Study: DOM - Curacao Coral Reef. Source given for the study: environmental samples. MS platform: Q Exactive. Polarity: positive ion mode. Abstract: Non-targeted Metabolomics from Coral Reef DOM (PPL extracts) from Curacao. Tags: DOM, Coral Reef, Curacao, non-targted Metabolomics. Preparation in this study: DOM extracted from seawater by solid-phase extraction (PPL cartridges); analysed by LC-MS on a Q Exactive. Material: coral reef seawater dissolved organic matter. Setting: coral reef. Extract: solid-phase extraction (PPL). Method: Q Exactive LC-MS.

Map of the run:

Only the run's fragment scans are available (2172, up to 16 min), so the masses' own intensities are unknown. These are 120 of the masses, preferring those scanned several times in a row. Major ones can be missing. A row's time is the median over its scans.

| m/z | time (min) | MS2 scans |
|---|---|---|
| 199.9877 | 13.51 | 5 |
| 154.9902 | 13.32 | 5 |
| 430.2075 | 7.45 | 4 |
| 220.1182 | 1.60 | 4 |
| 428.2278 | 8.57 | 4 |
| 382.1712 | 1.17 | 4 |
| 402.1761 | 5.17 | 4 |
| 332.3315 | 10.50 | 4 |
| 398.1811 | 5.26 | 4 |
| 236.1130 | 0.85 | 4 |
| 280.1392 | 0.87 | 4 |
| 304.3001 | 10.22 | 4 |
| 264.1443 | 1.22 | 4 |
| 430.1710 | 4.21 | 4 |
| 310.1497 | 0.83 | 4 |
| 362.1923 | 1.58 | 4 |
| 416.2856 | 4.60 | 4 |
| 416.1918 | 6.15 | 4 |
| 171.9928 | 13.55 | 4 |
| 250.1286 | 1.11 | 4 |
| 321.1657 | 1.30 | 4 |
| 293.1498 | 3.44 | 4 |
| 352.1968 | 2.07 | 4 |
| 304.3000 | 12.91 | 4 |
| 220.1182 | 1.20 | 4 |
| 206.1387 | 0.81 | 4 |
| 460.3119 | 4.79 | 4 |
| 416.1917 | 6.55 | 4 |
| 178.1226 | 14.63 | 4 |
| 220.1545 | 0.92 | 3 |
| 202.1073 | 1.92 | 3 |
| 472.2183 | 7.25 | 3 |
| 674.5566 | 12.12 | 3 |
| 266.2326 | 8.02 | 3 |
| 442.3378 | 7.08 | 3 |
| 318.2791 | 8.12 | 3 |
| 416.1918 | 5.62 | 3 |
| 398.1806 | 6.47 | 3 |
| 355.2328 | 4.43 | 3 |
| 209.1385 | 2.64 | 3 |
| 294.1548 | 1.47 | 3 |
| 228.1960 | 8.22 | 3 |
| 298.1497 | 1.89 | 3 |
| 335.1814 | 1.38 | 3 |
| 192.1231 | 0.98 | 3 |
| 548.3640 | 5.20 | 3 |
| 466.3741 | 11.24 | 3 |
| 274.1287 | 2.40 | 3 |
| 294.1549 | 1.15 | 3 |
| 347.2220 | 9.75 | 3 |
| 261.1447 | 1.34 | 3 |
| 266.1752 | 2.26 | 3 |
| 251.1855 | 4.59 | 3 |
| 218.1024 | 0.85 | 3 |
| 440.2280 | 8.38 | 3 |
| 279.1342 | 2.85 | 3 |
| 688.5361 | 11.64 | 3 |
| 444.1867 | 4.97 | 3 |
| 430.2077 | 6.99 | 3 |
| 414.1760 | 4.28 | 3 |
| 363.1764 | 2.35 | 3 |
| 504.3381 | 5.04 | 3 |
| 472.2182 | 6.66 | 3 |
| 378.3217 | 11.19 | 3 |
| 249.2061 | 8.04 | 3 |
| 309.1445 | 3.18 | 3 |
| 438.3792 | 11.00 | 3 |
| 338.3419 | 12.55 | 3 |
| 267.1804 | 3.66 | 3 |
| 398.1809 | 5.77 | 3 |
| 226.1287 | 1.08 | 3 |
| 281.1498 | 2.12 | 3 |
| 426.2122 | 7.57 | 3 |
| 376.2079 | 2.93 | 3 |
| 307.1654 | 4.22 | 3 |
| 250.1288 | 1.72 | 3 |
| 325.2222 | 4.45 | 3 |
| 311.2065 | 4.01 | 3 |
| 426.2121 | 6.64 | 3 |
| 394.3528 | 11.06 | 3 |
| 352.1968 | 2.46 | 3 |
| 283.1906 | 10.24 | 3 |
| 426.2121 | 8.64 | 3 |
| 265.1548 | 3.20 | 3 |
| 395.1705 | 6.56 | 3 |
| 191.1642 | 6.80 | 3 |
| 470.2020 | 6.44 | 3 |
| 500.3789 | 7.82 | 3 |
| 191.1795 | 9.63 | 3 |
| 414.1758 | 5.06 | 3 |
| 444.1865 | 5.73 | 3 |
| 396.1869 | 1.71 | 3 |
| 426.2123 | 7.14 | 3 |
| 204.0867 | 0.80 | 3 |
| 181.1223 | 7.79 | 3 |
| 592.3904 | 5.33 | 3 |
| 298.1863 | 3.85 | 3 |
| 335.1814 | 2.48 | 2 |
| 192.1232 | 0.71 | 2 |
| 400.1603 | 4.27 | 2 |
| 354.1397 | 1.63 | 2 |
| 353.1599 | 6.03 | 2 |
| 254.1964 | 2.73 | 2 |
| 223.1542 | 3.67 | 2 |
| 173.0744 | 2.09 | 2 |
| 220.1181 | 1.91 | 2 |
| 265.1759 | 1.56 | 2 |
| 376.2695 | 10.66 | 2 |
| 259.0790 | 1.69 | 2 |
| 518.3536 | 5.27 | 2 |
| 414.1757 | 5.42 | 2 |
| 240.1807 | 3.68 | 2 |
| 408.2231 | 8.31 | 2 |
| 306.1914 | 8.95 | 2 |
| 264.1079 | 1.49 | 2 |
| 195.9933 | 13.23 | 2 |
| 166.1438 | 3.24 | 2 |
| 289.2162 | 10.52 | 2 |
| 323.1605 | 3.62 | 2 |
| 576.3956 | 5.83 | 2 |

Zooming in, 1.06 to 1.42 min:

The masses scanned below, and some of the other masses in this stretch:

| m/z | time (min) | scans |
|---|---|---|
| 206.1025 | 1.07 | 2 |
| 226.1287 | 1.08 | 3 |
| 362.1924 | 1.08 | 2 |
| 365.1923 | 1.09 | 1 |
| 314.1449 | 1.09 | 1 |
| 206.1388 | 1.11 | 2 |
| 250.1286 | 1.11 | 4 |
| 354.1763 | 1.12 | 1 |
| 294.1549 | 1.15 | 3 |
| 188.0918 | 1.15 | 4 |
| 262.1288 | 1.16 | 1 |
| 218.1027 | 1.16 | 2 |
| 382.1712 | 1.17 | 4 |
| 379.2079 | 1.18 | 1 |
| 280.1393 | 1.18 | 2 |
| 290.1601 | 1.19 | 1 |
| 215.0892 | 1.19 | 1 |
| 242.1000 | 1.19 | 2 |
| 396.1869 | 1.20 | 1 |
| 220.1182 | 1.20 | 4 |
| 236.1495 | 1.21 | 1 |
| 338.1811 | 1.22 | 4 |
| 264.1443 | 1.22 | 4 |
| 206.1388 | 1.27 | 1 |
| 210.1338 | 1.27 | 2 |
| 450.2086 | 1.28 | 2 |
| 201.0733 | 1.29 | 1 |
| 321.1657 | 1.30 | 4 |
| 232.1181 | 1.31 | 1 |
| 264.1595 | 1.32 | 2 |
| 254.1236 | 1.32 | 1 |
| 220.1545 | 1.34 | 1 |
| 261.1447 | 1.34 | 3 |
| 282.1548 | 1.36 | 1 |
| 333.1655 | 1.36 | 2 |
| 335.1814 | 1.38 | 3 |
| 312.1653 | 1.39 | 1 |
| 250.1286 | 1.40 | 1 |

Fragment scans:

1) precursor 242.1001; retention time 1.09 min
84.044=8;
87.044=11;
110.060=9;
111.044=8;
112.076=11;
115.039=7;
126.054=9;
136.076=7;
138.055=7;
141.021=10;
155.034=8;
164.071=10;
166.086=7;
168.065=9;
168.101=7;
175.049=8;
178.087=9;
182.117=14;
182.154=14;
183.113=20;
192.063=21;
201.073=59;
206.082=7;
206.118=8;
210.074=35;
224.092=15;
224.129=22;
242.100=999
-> Losses from the precursor: CH4O to 210.074. Peaks explained: 210.074 C8H13NNaO4+, 201.073 C7H14NaO5+, 112.076 C6H10NO+. Tentative composition C9H17NNaO5+.

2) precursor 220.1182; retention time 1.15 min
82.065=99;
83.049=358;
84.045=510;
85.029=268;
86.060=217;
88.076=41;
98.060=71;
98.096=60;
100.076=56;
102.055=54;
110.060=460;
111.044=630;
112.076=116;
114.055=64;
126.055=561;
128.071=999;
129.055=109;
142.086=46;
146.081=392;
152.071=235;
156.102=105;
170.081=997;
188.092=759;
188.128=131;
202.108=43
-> Assigned ions: 188.092 C8H14NO4+, 170.081 C8H12NO3+, 128.071 C6H10NO2+. Ion C9H18NO5+, likely [M+H]+ of C9H17NO5; structure open. Likely class: Organooxygen compounds.

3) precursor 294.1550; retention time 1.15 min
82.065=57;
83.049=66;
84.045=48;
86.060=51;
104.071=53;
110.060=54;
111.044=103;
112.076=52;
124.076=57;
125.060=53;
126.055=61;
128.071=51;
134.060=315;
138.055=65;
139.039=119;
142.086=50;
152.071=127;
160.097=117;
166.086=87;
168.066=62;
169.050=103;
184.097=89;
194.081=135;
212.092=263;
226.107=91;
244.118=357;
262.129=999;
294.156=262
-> Assigned product ions: 262.129 C11H20NO6+, 244.118 C11H18NO5+. Ion C12H24NO7+, likely [M+H]+ of C12H23NO7; structure open. Likely class: Organooxygen compounds.

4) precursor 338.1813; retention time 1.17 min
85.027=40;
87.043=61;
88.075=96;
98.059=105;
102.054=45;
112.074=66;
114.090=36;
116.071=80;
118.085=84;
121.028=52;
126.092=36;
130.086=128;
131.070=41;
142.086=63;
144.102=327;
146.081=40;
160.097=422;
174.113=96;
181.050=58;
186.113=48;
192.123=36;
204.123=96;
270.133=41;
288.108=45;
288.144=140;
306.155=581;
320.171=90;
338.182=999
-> Fragment formulas: 306.155 C13H24NO7+, 160.097 C7H14NO3+. The ion is C14H28NO8+. Likely class: Organooxygen compounds.

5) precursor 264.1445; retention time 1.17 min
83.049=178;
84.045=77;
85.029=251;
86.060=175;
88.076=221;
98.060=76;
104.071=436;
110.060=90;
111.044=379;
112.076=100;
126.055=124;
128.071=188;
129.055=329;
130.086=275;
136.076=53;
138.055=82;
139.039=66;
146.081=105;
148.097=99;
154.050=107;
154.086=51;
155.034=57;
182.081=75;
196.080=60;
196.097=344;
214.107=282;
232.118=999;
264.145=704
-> The ion is C11H22NO6+.

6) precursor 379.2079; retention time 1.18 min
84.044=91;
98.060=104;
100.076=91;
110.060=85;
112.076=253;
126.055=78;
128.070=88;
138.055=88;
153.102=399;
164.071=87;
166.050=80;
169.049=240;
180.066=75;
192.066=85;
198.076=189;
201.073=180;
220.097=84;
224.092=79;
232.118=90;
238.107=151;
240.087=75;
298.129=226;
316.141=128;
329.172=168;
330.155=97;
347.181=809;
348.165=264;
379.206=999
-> Losses from the precursor: CH5N to 348.165, CH4O to 347.181. Tentative composition C16H31N2O8+. This ion alone may not settle the call.

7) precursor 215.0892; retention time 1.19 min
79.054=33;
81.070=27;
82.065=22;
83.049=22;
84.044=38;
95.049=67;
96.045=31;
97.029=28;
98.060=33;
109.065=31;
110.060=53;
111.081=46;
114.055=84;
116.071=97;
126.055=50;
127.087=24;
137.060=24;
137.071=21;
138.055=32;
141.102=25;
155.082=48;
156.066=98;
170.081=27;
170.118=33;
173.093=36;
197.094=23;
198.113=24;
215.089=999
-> Tentative composition C8H16NaO5+. A better scan would help confirm this.

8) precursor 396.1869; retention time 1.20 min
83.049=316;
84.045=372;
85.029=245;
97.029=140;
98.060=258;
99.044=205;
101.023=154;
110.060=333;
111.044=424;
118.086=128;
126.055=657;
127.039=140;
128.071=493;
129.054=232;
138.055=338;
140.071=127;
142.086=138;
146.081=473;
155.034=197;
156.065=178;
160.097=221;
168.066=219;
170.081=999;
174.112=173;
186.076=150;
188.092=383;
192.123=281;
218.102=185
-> Assigned product ions: 188.092 C8H14NO4+, 170.081 C8H12NO3+, 111.044 C6H7O2+, 83.049 C5H7O+. Formula only (level 4): ion C16H30NO10+; adduct uncertain.

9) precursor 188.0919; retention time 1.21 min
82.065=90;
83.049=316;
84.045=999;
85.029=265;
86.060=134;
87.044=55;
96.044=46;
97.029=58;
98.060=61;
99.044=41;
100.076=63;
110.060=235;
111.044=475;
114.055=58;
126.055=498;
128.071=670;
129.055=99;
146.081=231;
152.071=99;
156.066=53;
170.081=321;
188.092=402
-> Peaks explained: 128.071 C6H10NO2+, 126.055 C6H8NO2+, 111.044 C6H7O2+, 84.045 C4H6NO+. The ion is C8H14NO4+. Likely class: Organooxygen compounds. Possibly formed in the source.

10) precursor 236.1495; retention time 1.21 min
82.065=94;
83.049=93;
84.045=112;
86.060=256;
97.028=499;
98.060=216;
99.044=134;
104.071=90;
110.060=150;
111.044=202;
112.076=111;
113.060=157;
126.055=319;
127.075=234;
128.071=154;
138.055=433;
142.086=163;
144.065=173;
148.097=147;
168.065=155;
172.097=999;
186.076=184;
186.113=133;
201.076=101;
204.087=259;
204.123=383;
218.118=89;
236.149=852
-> Losses from the precursor: CH4O to 204.123. Assigned ions: 204.123 C9H18NO4+, 172.097 C8H14NO3+, 138.055 C7H8NO2+, 126.055 C6H8NO2+, 97.028 C5H5O2+, 86.060 C4H8NO+. Tentative composition C10H22NO5+.

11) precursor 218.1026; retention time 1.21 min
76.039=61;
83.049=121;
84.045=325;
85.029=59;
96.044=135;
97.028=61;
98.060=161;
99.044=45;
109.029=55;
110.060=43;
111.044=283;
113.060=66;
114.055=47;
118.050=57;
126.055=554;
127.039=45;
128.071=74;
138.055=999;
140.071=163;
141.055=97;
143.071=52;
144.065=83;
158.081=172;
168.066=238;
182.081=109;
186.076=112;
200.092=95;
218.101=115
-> Fragments: 138.055 C7H8NO2+, 126.055 C6H8NO2+, 84.045 C4H6NO+. The ion is C9H16NO5+.

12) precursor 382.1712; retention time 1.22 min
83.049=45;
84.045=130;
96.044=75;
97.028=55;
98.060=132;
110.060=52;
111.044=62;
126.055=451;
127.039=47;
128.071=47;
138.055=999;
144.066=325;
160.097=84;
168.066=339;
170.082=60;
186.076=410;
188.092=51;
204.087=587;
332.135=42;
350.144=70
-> Assigned product ions: 204.087 C8H14NO5+, 138.055 C7H8NO2+, 126.055 C6H8NO2+. Ion C15H28NO10+, likely [M+H]+ of C15H27NO10; structure open. Likely class: Organooxygen compounds.

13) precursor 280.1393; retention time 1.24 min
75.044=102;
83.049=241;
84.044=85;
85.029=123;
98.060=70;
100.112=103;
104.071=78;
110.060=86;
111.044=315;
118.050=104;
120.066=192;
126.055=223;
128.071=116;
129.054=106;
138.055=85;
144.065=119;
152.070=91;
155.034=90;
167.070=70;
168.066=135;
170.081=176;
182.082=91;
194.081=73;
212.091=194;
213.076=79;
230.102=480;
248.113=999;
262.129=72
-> Peaks explained: 248.113 C10H18NO6+, 230.102 C10H16NO5+. Ion C11H22NO7+, likely [M+H]+ of C11H21NO7; structure open.

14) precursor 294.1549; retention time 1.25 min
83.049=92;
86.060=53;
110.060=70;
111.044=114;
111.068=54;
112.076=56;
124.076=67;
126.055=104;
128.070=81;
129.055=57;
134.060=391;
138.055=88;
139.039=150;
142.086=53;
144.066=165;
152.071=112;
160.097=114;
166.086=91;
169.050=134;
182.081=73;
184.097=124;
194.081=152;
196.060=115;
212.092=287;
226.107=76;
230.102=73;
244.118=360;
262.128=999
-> Fragment formulas: 262.128 C11H20NO6+, 134.060 C8H8NO+. The ion is C12H24NO7+. Likely class: Organooxygen compounds.

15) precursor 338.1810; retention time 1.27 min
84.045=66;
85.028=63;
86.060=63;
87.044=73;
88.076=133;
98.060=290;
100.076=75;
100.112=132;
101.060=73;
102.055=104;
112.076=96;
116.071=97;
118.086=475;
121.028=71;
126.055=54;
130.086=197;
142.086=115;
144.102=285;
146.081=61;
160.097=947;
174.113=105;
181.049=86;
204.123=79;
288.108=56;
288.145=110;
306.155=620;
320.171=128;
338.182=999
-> Assigned ions: 306.155 C13H24NO7+, 160.097 C7H14NO3+, 118.086 C5H12NO2+, 98.060 C5H8NO+. The ion is C14H28NO8+. Likely class: Organooxygen compounds.

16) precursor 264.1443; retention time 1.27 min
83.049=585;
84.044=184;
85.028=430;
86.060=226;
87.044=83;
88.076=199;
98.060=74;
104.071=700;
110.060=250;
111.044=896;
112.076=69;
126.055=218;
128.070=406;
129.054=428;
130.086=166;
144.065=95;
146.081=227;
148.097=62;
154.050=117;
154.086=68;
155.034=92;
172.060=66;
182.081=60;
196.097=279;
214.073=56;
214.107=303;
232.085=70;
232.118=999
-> Ion C11H22NO6+, likely [M+H]+ of C11H21NO6; structure open. Likely class: Organooxygen compounds.

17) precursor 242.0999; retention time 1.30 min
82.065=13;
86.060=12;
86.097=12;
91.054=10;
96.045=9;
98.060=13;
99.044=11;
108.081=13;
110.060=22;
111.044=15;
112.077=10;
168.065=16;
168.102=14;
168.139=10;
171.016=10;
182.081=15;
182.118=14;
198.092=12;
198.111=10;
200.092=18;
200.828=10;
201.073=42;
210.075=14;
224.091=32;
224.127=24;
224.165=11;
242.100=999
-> Elutes with scan 2, and together they fit one molecule, C9H17NO5, as [M+H]+ there and [M+Na]+ here. That would make the ion C9H17NNaO5+.

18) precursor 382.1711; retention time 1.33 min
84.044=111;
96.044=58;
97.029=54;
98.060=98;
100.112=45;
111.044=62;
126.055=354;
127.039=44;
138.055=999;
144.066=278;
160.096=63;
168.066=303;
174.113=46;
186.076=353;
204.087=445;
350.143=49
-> Assigned ions: 204.087 C8H14NO5+, 138.055 C7H8NO2+. Ion C15H28NO10+, likely [M+H]+ of C15H27NO10; structure open. Likely class: Organooxygen compounds.

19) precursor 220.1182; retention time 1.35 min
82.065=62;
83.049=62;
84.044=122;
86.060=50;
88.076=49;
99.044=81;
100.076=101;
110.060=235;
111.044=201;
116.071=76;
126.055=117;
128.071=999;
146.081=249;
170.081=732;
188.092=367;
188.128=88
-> Assigned ions: 188.092 C8H14NO4+, 170.081 C8H12NO3+, 128.071 C6H10NO2+. Ion C9H18NO5+, likely [M+H]+ of C9H17NO5; structure open. Likely class: Organooxygen compounds.

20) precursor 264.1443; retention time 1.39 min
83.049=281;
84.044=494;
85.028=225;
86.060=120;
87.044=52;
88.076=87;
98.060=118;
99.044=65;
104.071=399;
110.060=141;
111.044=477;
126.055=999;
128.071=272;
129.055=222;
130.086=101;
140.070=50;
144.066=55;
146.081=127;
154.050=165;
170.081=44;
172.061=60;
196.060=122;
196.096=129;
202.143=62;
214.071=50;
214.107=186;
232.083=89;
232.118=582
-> Assigned ions: 232.118 C10H18NO5+, 126.055 C6H8NO2+. Ion C11H22NO6+, likely [M+H]+ of C11H21NO6; structure open. Likely class: Organooxygen compounds.

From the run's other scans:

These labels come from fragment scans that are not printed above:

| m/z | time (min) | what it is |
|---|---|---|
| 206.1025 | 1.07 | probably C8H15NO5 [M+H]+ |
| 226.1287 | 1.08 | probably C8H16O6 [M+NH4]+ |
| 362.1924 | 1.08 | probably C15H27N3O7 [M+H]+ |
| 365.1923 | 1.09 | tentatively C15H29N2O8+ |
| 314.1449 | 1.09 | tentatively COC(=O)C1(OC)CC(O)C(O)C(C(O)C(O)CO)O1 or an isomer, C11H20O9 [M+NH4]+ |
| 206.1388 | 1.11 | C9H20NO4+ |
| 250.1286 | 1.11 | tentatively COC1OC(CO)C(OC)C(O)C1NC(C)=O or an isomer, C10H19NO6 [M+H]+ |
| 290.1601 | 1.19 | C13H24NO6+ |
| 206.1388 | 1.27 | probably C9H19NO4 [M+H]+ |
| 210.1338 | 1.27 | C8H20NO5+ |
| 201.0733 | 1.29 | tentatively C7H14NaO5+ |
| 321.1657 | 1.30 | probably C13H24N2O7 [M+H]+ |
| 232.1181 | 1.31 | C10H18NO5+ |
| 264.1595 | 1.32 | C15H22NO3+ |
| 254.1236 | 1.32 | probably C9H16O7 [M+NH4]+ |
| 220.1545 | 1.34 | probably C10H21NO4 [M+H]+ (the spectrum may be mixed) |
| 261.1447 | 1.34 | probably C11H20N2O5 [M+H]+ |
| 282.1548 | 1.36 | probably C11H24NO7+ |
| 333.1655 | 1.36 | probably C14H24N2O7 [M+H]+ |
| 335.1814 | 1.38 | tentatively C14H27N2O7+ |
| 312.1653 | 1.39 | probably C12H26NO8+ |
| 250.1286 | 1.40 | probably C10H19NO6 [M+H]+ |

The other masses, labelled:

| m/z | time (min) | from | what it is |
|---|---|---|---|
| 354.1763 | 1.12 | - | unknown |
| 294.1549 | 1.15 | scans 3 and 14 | probably C12H23NO7 [M+H]+ |
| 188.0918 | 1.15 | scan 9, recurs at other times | C8H14NO4+ (perhaps background, or a peak's tail) |
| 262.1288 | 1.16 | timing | probably [M+H-H2O]+ of the molecule that gives 280.1393 (C11H21NO7) |
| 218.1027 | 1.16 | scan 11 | C9H16NO5+ |
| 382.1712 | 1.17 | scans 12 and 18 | probably C15H27NO10 [M+H]+ |
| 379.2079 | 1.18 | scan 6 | tentatively C16H31N2O8+ |
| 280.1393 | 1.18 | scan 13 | probably C11H21NO7 [M+H]+ |
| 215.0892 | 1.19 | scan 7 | tentatively C8H16NaO5+ |
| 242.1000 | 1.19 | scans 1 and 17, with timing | probably [M+Na]+ of the molecule that gives 220.1182 (C9H17NO5), in a PEG-type series, so probably a contaminant |
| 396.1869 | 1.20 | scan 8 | C16H30NO10+ |
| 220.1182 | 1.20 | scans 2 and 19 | probably C9H17NO5 [M+H]+, in a PEG-type series, so probably a contaminant |
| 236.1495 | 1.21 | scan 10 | tentatively C10H22NO5+ |
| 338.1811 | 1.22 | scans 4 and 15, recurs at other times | C14H28NO8+ (perhaps background, or a peak's tail) |
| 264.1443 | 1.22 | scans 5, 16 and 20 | probably C11H21NO6 [M+H]+, in a PEG-type series, so probably a contaminant |
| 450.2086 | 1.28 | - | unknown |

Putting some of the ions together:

- At 1.18 min, 2 masses probably come from one molecule, C11H21NO7: 280.1393 [M+H]+ and 262.1288 [M+H-H2O]+.
- At 1.20 min, 2 masses probably come from one molecule, C9H17NO5, in a PEG-type series, so probably a contaminant: 220.1182 [M+H]+ and 242.1000 [M+Na]+.